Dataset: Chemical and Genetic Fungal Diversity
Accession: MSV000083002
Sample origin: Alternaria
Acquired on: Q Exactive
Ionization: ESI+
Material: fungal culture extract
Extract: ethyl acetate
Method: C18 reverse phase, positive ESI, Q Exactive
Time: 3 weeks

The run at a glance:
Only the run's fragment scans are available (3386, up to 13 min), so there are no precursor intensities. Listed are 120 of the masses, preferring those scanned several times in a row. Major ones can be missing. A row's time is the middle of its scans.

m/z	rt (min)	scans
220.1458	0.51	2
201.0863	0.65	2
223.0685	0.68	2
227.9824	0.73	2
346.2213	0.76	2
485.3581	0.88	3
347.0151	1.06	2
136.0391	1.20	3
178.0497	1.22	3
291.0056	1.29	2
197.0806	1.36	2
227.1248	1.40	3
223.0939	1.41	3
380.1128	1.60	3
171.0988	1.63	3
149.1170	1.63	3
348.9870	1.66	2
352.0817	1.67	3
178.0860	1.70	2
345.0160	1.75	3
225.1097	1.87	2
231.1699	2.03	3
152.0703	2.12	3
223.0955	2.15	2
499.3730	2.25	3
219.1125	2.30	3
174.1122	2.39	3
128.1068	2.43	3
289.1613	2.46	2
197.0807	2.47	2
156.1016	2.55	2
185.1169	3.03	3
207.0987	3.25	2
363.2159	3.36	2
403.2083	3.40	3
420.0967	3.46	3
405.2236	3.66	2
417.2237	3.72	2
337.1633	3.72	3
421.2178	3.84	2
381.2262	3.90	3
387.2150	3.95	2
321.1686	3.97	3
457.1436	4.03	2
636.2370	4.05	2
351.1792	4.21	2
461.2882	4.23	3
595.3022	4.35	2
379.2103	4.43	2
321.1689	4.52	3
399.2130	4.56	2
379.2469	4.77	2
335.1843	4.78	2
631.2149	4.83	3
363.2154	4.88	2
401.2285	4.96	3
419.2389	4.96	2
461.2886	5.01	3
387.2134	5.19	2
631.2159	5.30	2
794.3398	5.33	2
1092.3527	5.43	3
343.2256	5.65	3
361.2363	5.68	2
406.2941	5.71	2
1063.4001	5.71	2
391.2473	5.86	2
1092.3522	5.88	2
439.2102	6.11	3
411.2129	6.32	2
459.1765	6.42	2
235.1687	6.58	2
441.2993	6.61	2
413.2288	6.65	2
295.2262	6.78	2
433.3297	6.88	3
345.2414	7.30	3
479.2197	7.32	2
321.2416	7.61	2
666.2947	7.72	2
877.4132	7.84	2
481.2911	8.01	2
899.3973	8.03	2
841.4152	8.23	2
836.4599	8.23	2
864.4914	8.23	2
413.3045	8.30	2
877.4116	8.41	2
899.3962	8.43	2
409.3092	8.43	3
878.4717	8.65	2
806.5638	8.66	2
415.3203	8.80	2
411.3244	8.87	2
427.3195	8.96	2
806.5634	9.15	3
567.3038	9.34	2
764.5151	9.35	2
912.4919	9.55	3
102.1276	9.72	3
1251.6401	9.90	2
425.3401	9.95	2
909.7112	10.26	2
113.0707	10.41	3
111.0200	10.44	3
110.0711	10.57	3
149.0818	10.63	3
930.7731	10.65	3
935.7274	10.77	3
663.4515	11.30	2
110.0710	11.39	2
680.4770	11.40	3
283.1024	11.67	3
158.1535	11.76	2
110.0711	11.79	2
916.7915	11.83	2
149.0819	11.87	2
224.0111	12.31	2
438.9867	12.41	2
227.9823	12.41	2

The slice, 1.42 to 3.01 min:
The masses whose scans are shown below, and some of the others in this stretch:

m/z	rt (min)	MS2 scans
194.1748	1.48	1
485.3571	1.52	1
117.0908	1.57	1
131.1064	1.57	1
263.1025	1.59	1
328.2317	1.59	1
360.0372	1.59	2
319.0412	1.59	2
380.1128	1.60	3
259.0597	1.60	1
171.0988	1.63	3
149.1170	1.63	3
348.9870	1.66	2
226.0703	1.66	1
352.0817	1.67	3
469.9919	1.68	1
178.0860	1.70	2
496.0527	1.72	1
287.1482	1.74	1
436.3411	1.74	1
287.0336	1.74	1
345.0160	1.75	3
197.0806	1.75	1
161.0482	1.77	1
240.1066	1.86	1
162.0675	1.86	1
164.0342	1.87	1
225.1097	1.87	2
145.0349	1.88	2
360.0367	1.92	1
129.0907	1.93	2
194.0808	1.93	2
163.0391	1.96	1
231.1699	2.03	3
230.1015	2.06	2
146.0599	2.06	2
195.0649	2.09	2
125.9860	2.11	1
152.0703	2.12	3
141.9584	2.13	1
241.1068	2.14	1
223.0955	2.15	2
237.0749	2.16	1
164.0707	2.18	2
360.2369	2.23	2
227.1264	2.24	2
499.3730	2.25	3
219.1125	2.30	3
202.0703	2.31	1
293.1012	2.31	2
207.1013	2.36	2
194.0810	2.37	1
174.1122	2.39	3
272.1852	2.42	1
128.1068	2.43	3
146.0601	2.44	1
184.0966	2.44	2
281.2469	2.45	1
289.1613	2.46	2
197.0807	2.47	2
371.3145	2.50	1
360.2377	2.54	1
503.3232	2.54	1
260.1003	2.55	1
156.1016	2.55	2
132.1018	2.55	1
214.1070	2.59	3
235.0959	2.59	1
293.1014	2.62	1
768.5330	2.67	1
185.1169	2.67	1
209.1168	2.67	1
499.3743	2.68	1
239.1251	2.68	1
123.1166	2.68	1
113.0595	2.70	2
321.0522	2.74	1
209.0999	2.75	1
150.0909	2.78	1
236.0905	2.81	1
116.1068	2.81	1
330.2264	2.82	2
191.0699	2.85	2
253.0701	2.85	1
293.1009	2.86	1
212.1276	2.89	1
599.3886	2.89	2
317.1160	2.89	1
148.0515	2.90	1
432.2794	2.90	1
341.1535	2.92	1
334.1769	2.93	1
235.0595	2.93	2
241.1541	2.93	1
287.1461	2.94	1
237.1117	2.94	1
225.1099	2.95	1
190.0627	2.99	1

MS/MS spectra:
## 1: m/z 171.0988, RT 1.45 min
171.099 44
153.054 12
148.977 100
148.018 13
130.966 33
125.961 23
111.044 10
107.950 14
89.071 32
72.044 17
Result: Fragments with one fitting formula: 111.044 C6H7O2+.

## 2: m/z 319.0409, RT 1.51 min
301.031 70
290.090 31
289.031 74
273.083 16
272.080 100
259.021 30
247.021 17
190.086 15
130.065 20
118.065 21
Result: Best ion formula, uncertain: C13H12NaO8+. This scan alone may not settle the call.

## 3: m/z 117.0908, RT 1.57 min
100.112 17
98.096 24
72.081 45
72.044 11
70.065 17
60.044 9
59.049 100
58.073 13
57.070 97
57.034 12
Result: The ion at 59.049 would be the monomer if this is a proton-bound dimer. Losses from the precursor: C2H4O2 to 57.070. Fragments with one fitting formula: 72.081 C4H10N+, 72.044 C3H6NO+, 70.065 C4H8N+, 60.044 C2H6NO+, 59.049 C3H7O+, 57.070 C4H9+, 57.034 C3H5O+. Commonly read as 70.065 (proline immonium), though other structures fit.

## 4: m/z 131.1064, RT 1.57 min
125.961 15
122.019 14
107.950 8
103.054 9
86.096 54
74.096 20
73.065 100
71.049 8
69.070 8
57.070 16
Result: Fragments with one fitting formula: 86.096 C5H12N+, 74.096 C4H12N+, 73.065 C4H9O+, 71.049 C4H7O+, 69.070 C5H9+, 57.070 C4H9+. Commonly read as 86.096 (leucine or isoleucine immonium), though other structures fit.

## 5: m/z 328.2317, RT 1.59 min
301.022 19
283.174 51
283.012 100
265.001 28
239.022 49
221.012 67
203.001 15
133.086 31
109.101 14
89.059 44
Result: Best ion formula, uncertain: C14H34NO7+. This scan alone may not settle the call. Much of the strong signal is not assigned to this ion.

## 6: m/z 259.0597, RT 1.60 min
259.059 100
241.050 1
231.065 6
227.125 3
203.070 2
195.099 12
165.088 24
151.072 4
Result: The ion is C14H11O5+. This scan alone may not settle the call.

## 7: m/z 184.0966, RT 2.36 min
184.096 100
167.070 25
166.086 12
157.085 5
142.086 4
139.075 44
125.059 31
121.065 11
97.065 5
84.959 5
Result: C9H14NO3+; most likely C9H13NO3 as [M+H]+. No structure assigned. Estimated probability 0.91.
Structure candidates for C9H13NO3 [M+H]+, most likely first:
  3-Aipta, CC(=O)C1=C(O)C(C(C)C)NC1=O: 15%
  none of these: 85%
Fragment ions:
  184.096 precursor
  167.070 C9H11O3+ loss of NH3
  166.086 C9H12NO2+ loss of H2O
  157.085 C8H13O3+ loss of HCN
  142.086 C7H12NO2+ loss of C2H2O
  139.075 C8H11O2+ loss of CH3NO
  125.059 C7H9O2+ loss of C2H5NO
  121.065 C8H9O+ loss of CH5NO2
  97.065 C6H9O+ loss of C3H5NO2

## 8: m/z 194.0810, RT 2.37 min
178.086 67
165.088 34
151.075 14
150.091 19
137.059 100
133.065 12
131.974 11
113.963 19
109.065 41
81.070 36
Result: The ion is C10H12NO3+. Estimated probability 0.96.
Fragment ions:
  151.075 C9H11O2+ loss of HNCO
  150.091 C9H12NO+ loss of CO2
  137.059 C8H9O2+ loss of C2H3NO
  133.065 C9H9O+ loss of CH3NO2
  109.065 C7H9O+ loss of C3H3NO2
  81.070 C6H9+

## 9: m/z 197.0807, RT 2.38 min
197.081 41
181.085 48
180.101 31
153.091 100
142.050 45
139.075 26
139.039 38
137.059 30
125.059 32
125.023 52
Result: The ion is C10H13O4+. Estimated probability 0.99.
Fragment ions:
  197.081 precursor
  153.091 C9H13O2+ loss of CO2
  139.075 C8H11O2+ loss of C2H2O2
  139.039 C7H7O3+ loss of C3H6O
  137.059 C8H9O2+ loss of C2H4O2
  125.059 C7H9O2+ loss of C3H4O2
  125.023 C6H5O3+ loss of C4H8O

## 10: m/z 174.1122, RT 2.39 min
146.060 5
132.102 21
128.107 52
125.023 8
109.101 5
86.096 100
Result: Level 2: N-acetyl-l-leucine | C8H15NO3 | [M+H]+ | CC(=O)NC(CC(C)C)C(=O)O Ambiguous: N-Acetyl-D-allo-isoleucine (CCC(C)C(N=C(C)O)C(=O)O) fits too. Compound class: Organic acids and derivatives / Carboxylic acids and derivatives.
Fragment ions:
  132.102 C6H14NO2+ loss of C2H2O
  128.107 C7H14NO+ loss of CH2O2
  86.096 C5H12N+ loss of C3H4O3

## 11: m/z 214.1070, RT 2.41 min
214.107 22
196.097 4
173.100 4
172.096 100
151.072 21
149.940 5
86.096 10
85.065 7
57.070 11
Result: The ion is C10H16NO4+. Estimated probability 1.00.
Fragment ions:
  214.107 precursor
  196.097 C10H14NO3+ loss of H2O
  172.096 C8H14NO3+ loss of C2H2O
  86.096 C5H12N+
  85.065 C5H9O+
  57.070 C4H9+

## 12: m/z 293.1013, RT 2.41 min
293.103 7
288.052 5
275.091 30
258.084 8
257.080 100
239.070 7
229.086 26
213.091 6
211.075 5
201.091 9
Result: [M+H]+ of C15H16O6. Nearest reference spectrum Altenuene, COc1cc(O)c2c(c1)C1=CC(O)C(O)CC1(C)OC2=O; the fit is partial, so an isomer is as likely. Compound class: Organoheterocyclic compounds / Benzopyrans.
Fragment ions:
  293.103 precursor
  275.091 C15H15O5+ loss of H2O
  257.080 C15H13O4+ loss of 2 H2O
  239.070 C15H11O3+ loss of 3 H2O
  229.086 C14H13O3+ loss of CH2O2 + H2O
  213.091 C14H13O2+ loss of CH4O4
  211.075 C14H11O2+
  201.091 C13H13O2+ loss of C2H4O4

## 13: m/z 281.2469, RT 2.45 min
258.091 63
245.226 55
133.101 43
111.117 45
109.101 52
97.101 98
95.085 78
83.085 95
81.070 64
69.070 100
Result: The ion is C18H33O2+. Estimated probability 1.00. Likely class: Fatty Acyls.
Fragment ions:
  245.226 C18H29+ loss of 2 H2O
  133.101 C10H13+
  111.117 C8H15+
  109.101 C8H13+
  97.101 C7H13+
  95.085 C7H11+
  83.085 C6H11+
  81.070 C6H9+
  69.070 C5H9+

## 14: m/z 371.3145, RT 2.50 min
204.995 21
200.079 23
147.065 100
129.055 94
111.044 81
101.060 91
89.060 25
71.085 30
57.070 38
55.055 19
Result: [M+H]+ of C22H42O4. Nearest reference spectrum Di(2-ethylhexyl) adipate, CCCCC(CC)COC(=O)CCCCC(=O)OCC(CC)CCCC; the fit is partial, so an isomer is as likely. Class: Fatty Acyls.
Fragment ions:
  147.065 C6H11O4+
  129.055 C6H9O3+
  111.044 C6H7O2+
  101.060 C5H9O2+
  71.085 C5H11+
  57.070 C4H9+
  55.055 C4H7+

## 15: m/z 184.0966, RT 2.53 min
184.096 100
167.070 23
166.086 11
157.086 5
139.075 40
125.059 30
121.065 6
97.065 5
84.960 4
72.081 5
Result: C9H14NO3+; most likely C9H13NO3 as [M+H]+. No structure assigned. Estimated probability 0.91.
Structure candidates for C9H13NO3 [M+H]+, most likely first:
  3-Aipta, CC(=O)C1=C(O)C(C(C)C)NC1=O: 15%
  none of these: 85%
Fragment ions:
  184.096 precursor
  167.070 C9H11O3+ loss of NH3
  166.086 C9H12NO2+ loss of H2O
  157.086 C8H13O3+ loss of HCN
  139.075 C8H11O2+ loss of CH3NO
  125.059 C7H9O2+ loss of C2H5NO
  121.065 C8H9O+ loss of CH5NO2
  97.065 C6H9O+ loss of C3H5NO2
  72.081 C4H10N+

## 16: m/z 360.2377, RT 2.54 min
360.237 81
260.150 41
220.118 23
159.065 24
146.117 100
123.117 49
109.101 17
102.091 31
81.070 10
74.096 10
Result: C18H34NO6+; most likely C18H33NO6 as [M+H]+. No structure assigned. Estimated probability 0.95. Likely class: Fatty Acyls.
Structure candidates for C18H33NO6 [M+H]+, most likely first:
  COC(=O)CCC(=O)OCCOCCN1C(C)(C)CC(O)CC1(C)C (in silico): 13%
  COC(=O)CCC(=O)OC1CC(C)(C)N(OCC(C)(C)O)C(C)(C)C1: 7%
  none of these: 80%
Fragment ions:
  360.237 precursor
  220.118 C9H18NO5+
  159.065 C7H11O4+
  146.117 C7H16NO2+
  123.117 C9H15+
  109.101 C8H13+
  102.091 C5H12NO+
  81.070 C6H9+
  74.096 C4H12N+

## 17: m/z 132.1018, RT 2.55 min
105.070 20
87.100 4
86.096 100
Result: C6H14NO2+; most likely C6H13NO2 as [M+H]+. No structure assigned. Estimated probability 1.00. Likely class: Carboxylic acids and derivatives.
Structure candidates for C6H13NO2 [M+H]+, most likely first:
  Leucine, CC(C)CC(N)C(=O)O: 15%
  Isoleucine, CCC(C)C(N)C(=O)O: 4%
  Norleucine, CCCCC(N)C(=O)O: 4%
  none of these: 77%
Fragment ions:
  86.096 C5H12N+ loss of CH2O2

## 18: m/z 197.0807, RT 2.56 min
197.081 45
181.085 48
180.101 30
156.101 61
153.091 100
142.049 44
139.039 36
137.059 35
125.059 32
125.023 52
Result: The ion is C10H13O4+. Estimated probability 0.99.
Fragment ions:
  197.081 precursor
  153.091 C9H13O2+ loss of CO2
  139.039 C7H7O3+ loss of C3H6O
  137.059 C8H9O2+ loss of C2H4O2
  125.059 C7H9O2+ loss of C3H4O2
  125.023 C6H5O3+ loss of C4H8O

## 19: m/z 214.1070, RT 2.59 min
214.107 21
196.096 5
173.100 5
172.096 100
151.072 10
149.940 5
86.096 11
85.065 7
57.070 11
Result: C10H16NO4+; most likely C10H15NO4 as [M+H]+. No structure assigned. Estimated probability 0.78.
Fragment ions:
  214.107 precursor
  196.096 C10H14NO3+ loss of H2O
  172.096 C8H14NO3+ loss of C2H2O
  86.096 C5H12N+
  85.065 C5H9O+
  57.070 C4H9+

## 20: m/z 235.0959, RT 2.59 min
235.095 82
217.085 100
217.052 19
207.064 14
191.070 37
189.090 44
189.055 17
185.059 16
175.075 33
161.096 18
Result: The ion is C13H15O4+. Estimated probability 1.00.
Fragment ions:
  235.095 precursor
  217.085 C13H13O3+ loss of H2O
  207.064 C11H11O4+ loss of C2H4
  191.070 C11H11O3+ loss of C2H4O
  189.090 C12H13O2+ loss of CH2O2
  189.055 C11H9O3+ loss of C2H6O
  185.059 C12H9O2+
  175.075 C11H11O2+ loss of C2H4O2
  161.096 C11H13O+ loss of C2H2O3

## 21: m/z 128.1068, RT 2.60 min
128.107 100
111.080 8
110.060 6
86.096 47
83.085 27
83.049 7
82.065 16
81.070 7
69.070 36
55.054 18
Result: The ion is C7H14NO+. Estimated probability 1.00.
Fragment ions:
  128.107 precursor
  111.080 C7H11O+ loss of NH3
  86.096 C5H12N+ loss of C2H2O
  83.085 C6H11+ loss of CH3NO
  83.049 C5H7O+ loss of C2H7N
  82.065 C5H8N+ loss of C2H6O
  81.070 C6H9+ loss of CH5NO
  69.070 C5H9+ loss of C2H5NO
  55.054 C4H7+ loss of C3H7NO

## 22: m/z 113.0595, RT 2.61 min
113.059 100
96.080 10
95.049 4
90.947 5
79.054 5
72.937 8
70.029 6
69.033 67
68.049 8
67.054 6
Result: The ion is C6H9O2+. Estimated probability 1.00.
Structure candidates for C6H10O3 [M+H-H2O]+, most likely first:
  (Hydroxyethyl)methacrylate, C=C(C)C(=O)OCCO: 38%
  none of these: 62%
Fragment ions:
  113.059 precursor
  95.049 C6H7O+ loss of H2O
  69.033 C4H5O+ loss of C2H4O
  67.054 C5H7+ loss of CH2O2

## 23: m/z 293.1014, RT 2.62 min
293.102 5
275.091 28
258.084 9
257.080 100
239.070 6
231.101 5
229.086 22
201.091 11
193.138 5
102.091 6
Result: [M+H]+ of C15H16O6. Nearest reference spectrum Altenuene, COc1cc(O)c2c(c1)C1=CC(O)C(O)CC1(C)OC2=O; the fit is partial, so an isomer is as likely. Belongs to Organoheterocyclic compounds > Benzopyrans.
Fragment ions:
  293.102 precursor
  275.091 C15H15O5+ loss of H2O
  257.080 C15H13O4+ loss of 2 H2O
  239.070 C15H11O3+ loss of 3 H2O
  231.101 C14H15O3+ loss of CH2O3
  229.086 C14H13O3+ loss of CH2O2 + H2O
  201.091 C13H13O2+ loss of C2H4O4

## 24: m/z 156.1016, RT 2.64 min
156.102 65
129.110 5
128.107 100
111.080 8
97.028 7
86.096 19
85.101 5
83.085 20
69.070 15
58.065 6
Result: C8H14NO2+; most likely C8H13NO2 as [M+H]+. No structure assigned. Estimated probability 0.96.
Structure candidates for C8H13NO2 [M+H]+, most likely first:
  Bemegride, CCC1(C)CC(=O)NC(=O)C1: 9%
  3-hydroxy-2-(2-methylpropyl)-1,2-dihydropyrrol-5-one, CC(C)CC1NC(=O)C=C1O: 9%
  3-butan-2-ylpyrrolidine-2,5-dione, CCC(C)C1CC(=O)NC1=O: 9%
  none of these: 73%
Fragment ions:
  156.102 precursor
  128.107 C7H14NO+ loss of CO
  111.080 C7H11O+ loss of CH3NO
  97.028 C5H5O2+ loss of C3H9N
  86.096 C5H12N+ loss of C3H2O2
  85.101 C6H13+ loss of C2HNO2
  83.085 C6H11+ loss of C2H3NO2
  69.070 C5H9+ loss of C3H5NO2
  58.065 C3H8N+ loss of C5H6O2

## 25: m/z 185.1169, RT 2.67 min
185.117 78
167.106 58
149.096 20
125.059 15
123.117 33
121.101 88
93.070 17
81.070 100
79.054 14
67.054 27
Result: The ion is C10H17O3+. Estimated probability 1.00.
Fragment ions:
  185.117 precursor
  167.106 C10H15O2+ loss of H2O
  149.096 C10H13O+ loss of 2 H2O
  125.059 C7H9O2+ loss of C3H8O
  123.117 C9H15+ loss of CH2O3
  121.101 C9H13+ loss of CH2O2 + H2O
  93.070 C7H9+ loss of C3H8O3
  81.070 C6H9+
  79.054 C6H7+
  67.054 C5H7+

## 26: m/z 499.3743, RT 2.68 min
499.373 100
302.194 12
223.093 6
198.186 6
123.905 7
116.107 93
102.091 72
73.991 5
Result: C27H51N2O6+; most likely C27H50N2O6 as [M+H]+. No structure assigned. Estimated probability 0.93.
Fragment ions:
  499.373 precursor
  223.093 C7H15N2O6+
  116.107 C6H14NO+
  102.091 C5H12NO+

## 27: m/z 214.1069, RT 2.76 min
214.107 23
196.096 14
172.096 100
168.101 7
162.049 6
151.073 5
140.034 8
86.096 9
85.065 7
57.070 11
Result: C10H16NO4+; most likely C10H15NO4 as [M+H]+. No structure assigned. Estimated probability 0.77.
Fragment ions:
  214.107 precursor
  196.096 C10H14NO3+ loss of H2O
  172.096 C8H14NO3+ loss of C2H2O
  168.101 C9H14NO2+ loss of CH2O2
  140.034 C6H6NO3+ loss of C4H10O
  86.096 C5H12N+
  85.065 C5H9O+
  57.070 C4H9+

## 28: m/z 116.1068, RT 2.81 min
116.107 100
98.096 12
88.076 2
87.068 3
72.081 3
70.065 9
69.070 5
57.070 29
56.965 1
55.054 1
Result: The ion is C6H14NO+. Estimated probability 1.00.
Fragment ions:
  116.107 precursor
  98.096 C6H12N+ loss of H2O
  88.076 C4H10NO+ loss of C2H4
  72.081 C4H10N+ loss of C2H4O
  70.065 C4H8N+ loss of C2H6O
  69.070 C5H9+ loss of CH5NO
  57.070 C4H9+ loss of C2H5NO
  55.054 C4H7+ loss of C2H7NO

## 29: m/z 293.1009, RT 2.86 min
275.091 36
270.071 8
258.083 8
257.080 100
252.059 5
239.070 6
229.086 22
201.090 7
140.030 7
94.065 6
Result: Tentative: Altenuene (C15H16O6, [M+H]+), COc1cc(O)c2c(c1)C1=CC(O)C(O)CC1(C)OC2=O, or a close isomer. Belongs to Organoheterocyclic compounds > Benzopyrans.
Fragment ions:
  275.091 C15H15O5+ loss of H2O
  257.080 C15H13O4+ loss of 2 H2O
  239.070 C15H11O3+ loss of 3 H2O
  229.086 C14H13O3+ loss of CH2O2 + H2O

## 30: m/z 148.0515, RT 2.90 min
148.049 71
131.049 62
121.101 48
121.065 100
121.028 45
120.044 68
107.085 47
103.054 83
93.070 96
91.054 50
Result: Fragments with one fitting formula: 103.054 C8H7+, 91.054 C7H7+. Commonly read as 91.054 (benzyl or tropylium), though other structures fit.

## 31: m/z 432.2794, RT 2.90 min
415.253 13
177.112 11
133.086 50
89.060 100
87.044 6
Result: [M+NH4]+ of C18H38O10, probably Nonaethylene glycol, OCCOCCOCCOCCOCCOCCOCCOCCOCCO. Estimated probability 0.88. Likely class: Organooxygen compounds.
Structure candidates for C18H38O10 [M+NH4]+, most likely first:
  Nonaethylene glycol, OCCOCCOCCOCCOCCOCCOCCOCCOCCO: 88%
  none of these: 12%
Fragment ions:
  415.253 C18H39O10+ loss of NH3
  177.112 C8H17O4+
  133.086 C6H13O3+
  89.060 C4H9O2+
  87.044 C4H7O2+

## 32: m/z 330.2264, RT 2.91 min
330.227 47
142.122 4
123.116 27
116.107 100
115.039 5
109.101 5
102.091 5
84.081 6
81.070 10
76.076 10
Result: C17H32NO5+; most likely C17H31NO5 as [M+H]+. No structure assigned. Estimated probability 0.95. Likely class: Fatty Acyls.
Structure candidates for C17H31NO5 [M+H]+, most likely first:
  COCCN1C(C)(C)CC(OC(=O)CCCC(=O)O)CC1(C)C (in silico): 9%
  COCCN1C(C)(C)CC(OC(=O)CCC(=O)OC)CC1(C)C (in silico): 6%
  none of these: 85%
Fragment ions:
  330.227 precursor
  142.122 C8H16NO+
  123.116 C9H15+
  116.107 C6H14NO+
  115.039 C5H7O3+
  109.101 C8H13+
  102.091 C5H12NO+
  84.081 C5H10N+
  81.070 C6H9+
  76.076 C3H10NO+

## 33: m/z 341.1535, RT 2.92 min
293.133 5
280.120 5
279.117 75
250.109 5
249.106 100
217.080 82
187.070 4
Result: C11H22N6NaO5+; most likely C11H22N6O5 as [M+Na]+. No structure assigned. Estimated probability 0.76.
Structure candidates for C11H22N6O5 [M+Na]+, most likely first:
  COCNc1nc(N(CO)COC)nc(N(CO)COC)n1: 20%
  COCN(CO)c1nc(NCO)nc(N(COC)COC)n1: 17%
  none of these: 63%
Fragment ions:
  293.133 C10H18N6NaO3+ loss of CH4O2
  279.117 C9H16N6NaO3+ loss of C2H6O2
  249.106 C8H14N6NaO2+ loss of C3H8O3
  217.080 C6H11N5O4+•

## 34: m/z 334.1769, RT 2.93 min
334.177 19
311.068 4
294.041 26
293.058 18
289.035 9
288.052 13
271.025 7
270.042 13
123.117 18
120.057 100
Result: Fragments with one fitting formula: 123.117 C9H15+. Tentative formulas, best first: C15H29NO5P+ 0.12.

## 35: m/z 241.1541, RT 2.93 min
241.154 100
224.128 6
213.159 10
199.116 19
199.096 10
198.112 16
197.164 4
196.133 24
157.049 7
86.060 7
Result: Best ion formula, uncertain: C12H21N2O3+. Estimated probability 0.77.
Fragment ions:
  241.154 precursor
  224.128 C12H18NO3+ loss of NH3
  213.159 C11H21N2O2+ loss of CO
  198.112 C10H16NO3+ loss of C2H5N
  197.164 C11H21N2O+ loss of CO2
  196.133 C11H18NO2+ loss of CH3NO
  86.060 C4H8NO+

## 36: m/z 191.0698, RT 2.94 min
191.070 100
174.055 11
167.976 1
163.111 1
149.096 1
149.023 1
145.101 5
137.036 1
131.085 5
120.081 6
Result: Fragments with one fitting formula: 131.085 C10H11+.

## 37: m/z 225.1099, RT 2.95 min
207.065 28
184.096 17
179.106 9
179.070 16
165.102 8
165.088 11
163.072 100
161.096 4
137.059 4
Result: Best ion formula, uncertain: C10H18NaO4+. This spectrum alone may not be enough to confirm it. Estimated probability 0.69.
Fragment ions:
  165.088 C8H14NaO2+ loss of C2H4O2
  163.072 C8H12NaO2+ loss of C2H6O2
  137.059 C8H9O2+

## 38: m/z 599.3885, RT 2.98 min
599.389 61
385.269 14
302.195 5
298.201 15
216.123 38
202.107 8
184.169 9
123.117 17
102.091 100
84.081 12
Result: Tentative formulas, best first: C31H55N2O9+ 0.60. If C31H55N2O9+: peaks explained: 385.269 C20H37N2O5+, 302.195 C15H28NO5+, 298.201 C16H28NO4+, 216.123 C10H18NO4+, 202.107 C9H16NO4+, 184.169 C11H22NO+, 123.117 C9H15+, 102.091 C5H12NO+, 84.081 C5H10N+.

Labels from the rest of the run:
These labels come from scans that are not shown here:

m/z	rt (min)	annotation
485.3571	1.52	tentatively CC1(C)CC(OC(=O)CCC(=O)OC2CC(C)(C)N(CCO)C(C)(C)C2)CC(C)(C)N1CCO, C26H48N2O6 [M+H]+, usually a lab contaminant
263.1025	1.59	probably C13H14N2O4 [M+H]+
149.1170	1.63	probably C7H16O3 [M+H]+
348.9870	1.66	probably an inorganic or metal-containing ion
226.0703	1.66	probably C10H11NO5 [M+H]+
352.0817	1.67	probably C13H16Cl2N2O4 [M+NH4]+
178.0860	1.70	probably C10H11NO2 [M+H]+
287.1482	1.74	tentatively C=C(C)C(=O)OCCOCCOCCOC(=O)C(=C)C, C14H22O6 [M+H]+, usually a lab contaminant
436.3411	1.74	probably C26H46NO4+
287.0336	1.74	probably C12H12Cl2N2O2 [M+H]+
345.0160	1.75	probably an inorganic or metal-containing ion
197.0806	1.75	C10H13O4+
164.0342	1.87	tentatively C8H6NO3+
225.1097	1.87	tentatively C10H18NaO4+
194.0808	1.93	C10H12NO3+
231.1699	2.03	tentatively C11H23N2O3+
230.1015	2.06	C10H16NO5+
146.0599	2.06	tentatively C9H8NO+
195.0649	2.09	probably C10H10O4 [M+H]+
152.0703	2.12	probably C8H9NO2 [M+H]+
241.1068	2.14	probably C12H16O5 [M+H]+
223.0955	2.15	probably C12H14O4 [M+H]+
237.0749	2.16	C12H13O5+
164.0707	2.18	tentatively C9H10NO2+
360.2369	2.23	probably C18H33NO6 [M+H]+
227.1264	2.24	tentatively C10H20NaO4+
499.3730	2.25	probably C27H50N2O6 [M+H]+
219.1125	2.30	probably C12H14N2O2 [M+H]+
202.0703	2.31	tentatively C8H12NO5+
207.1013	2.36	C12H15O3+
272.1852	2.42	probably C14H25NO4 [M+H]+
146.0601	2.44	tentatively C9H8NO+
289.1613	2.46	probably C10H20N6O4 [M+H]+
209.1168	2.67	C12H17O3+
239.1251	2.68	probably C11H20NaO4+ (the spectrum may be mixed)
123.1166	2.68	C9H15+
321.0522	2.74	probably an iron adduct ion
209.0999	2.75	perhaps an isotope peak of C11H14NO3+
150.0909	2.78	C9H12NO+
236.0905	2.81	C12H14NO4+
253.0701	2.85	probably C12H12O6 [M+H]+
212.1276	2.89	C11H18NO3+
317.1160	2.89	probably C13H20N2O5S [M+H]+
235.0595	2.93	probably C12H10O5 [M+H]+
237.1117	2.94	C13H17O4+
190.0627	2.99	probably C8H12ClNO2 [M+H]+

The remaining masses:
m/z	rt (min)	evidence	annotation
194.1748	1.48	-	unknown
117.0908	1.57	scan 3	unknown
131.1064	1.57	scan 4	unknown
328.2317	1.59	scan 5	tentatively C14H34NO7+ (the spectrum may be mixed)
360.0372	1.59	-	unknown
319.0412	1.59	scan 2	tentatively C13H12NaO8+
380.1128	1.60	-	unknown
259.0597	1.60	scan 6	probably C14H11O5+
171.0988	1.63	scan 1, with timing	probably [M+Na]+ of the molecule that gives 149.1170 (C7H16O3)
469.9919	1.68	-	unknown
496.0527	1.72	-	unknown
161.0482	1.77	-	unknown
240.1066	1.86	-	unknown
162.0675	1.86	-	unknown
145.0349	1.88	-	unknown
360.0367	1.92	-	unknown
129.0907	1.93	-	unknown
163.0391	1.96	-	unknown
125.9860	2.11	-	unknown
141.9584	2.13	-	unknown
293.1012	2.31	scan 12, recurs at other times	tentatively Altenuene or an isomer, C15H16O6 [M+H]+ (perhaps background, or a peak's tail)
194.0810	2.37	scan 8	C10H12NO3+
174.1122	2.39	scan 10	putatively N-acetyl-l-leucine or an isomer, C8H15NO3 [M+H]+
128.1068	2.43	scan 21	C7H14NO+
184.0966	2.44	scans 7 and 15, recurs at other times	probably C9H13NO3 [M+H]+ (perhaps background, or a peak's tail)
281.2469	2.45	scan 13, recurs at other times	C18H33O2+ (perhaps background, or a peak's tail)
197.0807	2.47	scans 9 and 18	C10H13O4+
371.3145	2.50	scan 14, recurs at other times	tentatively Di(2-ethylhexyl) adipate or an isomer, C22H42O4 [M+H]+, usually a lab contaminant (perhaps background, or a peak's tail)
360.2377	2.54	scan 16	probably C18H33NO6 [M+H]+
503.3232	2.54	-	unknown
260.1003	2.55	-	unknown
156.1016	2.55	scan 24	probably C8H13NO2 [M+H]+
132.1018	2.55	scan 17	probably C6H13NO2 [M+H]+
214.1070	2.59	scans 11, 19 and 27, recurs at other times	probably C10H15NO4 [M+H]+ (perhaps background, or a peak's tail)
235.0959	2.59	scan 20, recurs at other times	C13H15O4+ (perhaps background, or a peak's tail)
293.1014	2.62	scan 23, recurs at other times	tentatively Altenuene or an isomer, C15H16O6 [M+H]+ (perhaps background, or a peak's tail)
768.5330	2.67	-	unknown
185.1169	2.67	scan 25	C10H17O3+
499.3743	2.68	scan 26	probably C27H50N2O6 [M+H]+
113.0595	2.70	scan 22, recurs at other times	C6H9O2+ (perhaps background, or a peak's tail)
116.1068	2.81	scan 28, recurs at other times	C6H14NO+ (perhaps background, or a peak's tail)
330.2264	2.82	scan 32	probably C17H31NO5 [M+H]+
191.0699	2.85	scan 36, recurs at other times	unknown (perhaps background, or a peak's tail)
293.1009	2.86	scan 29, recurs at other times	tentatively Altenuene or an isomer, C15H16O6 [M+H]+ (perhaps background, or a peak's tail)
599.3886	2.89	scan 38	unknown
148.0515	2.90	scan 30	unknown
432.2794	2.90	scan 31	likely Nonaethylene glycol, C18H38O10 [M+NH4]+, usually a lab contaminant
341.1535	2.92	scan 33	probably C11H22N6O5 [M+Na]+
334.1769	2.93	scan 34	unknown
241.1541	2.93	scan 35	tentatively C12H21N2O3+
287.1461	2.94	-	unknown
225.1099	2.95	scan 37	tentatively C10H18NaO4+

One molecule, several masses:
- At 1.63 min, 2 masses probably come from one molecule, C7H16O3: 149.1170 [M+H]+ and 171.0988 [M+Na]+.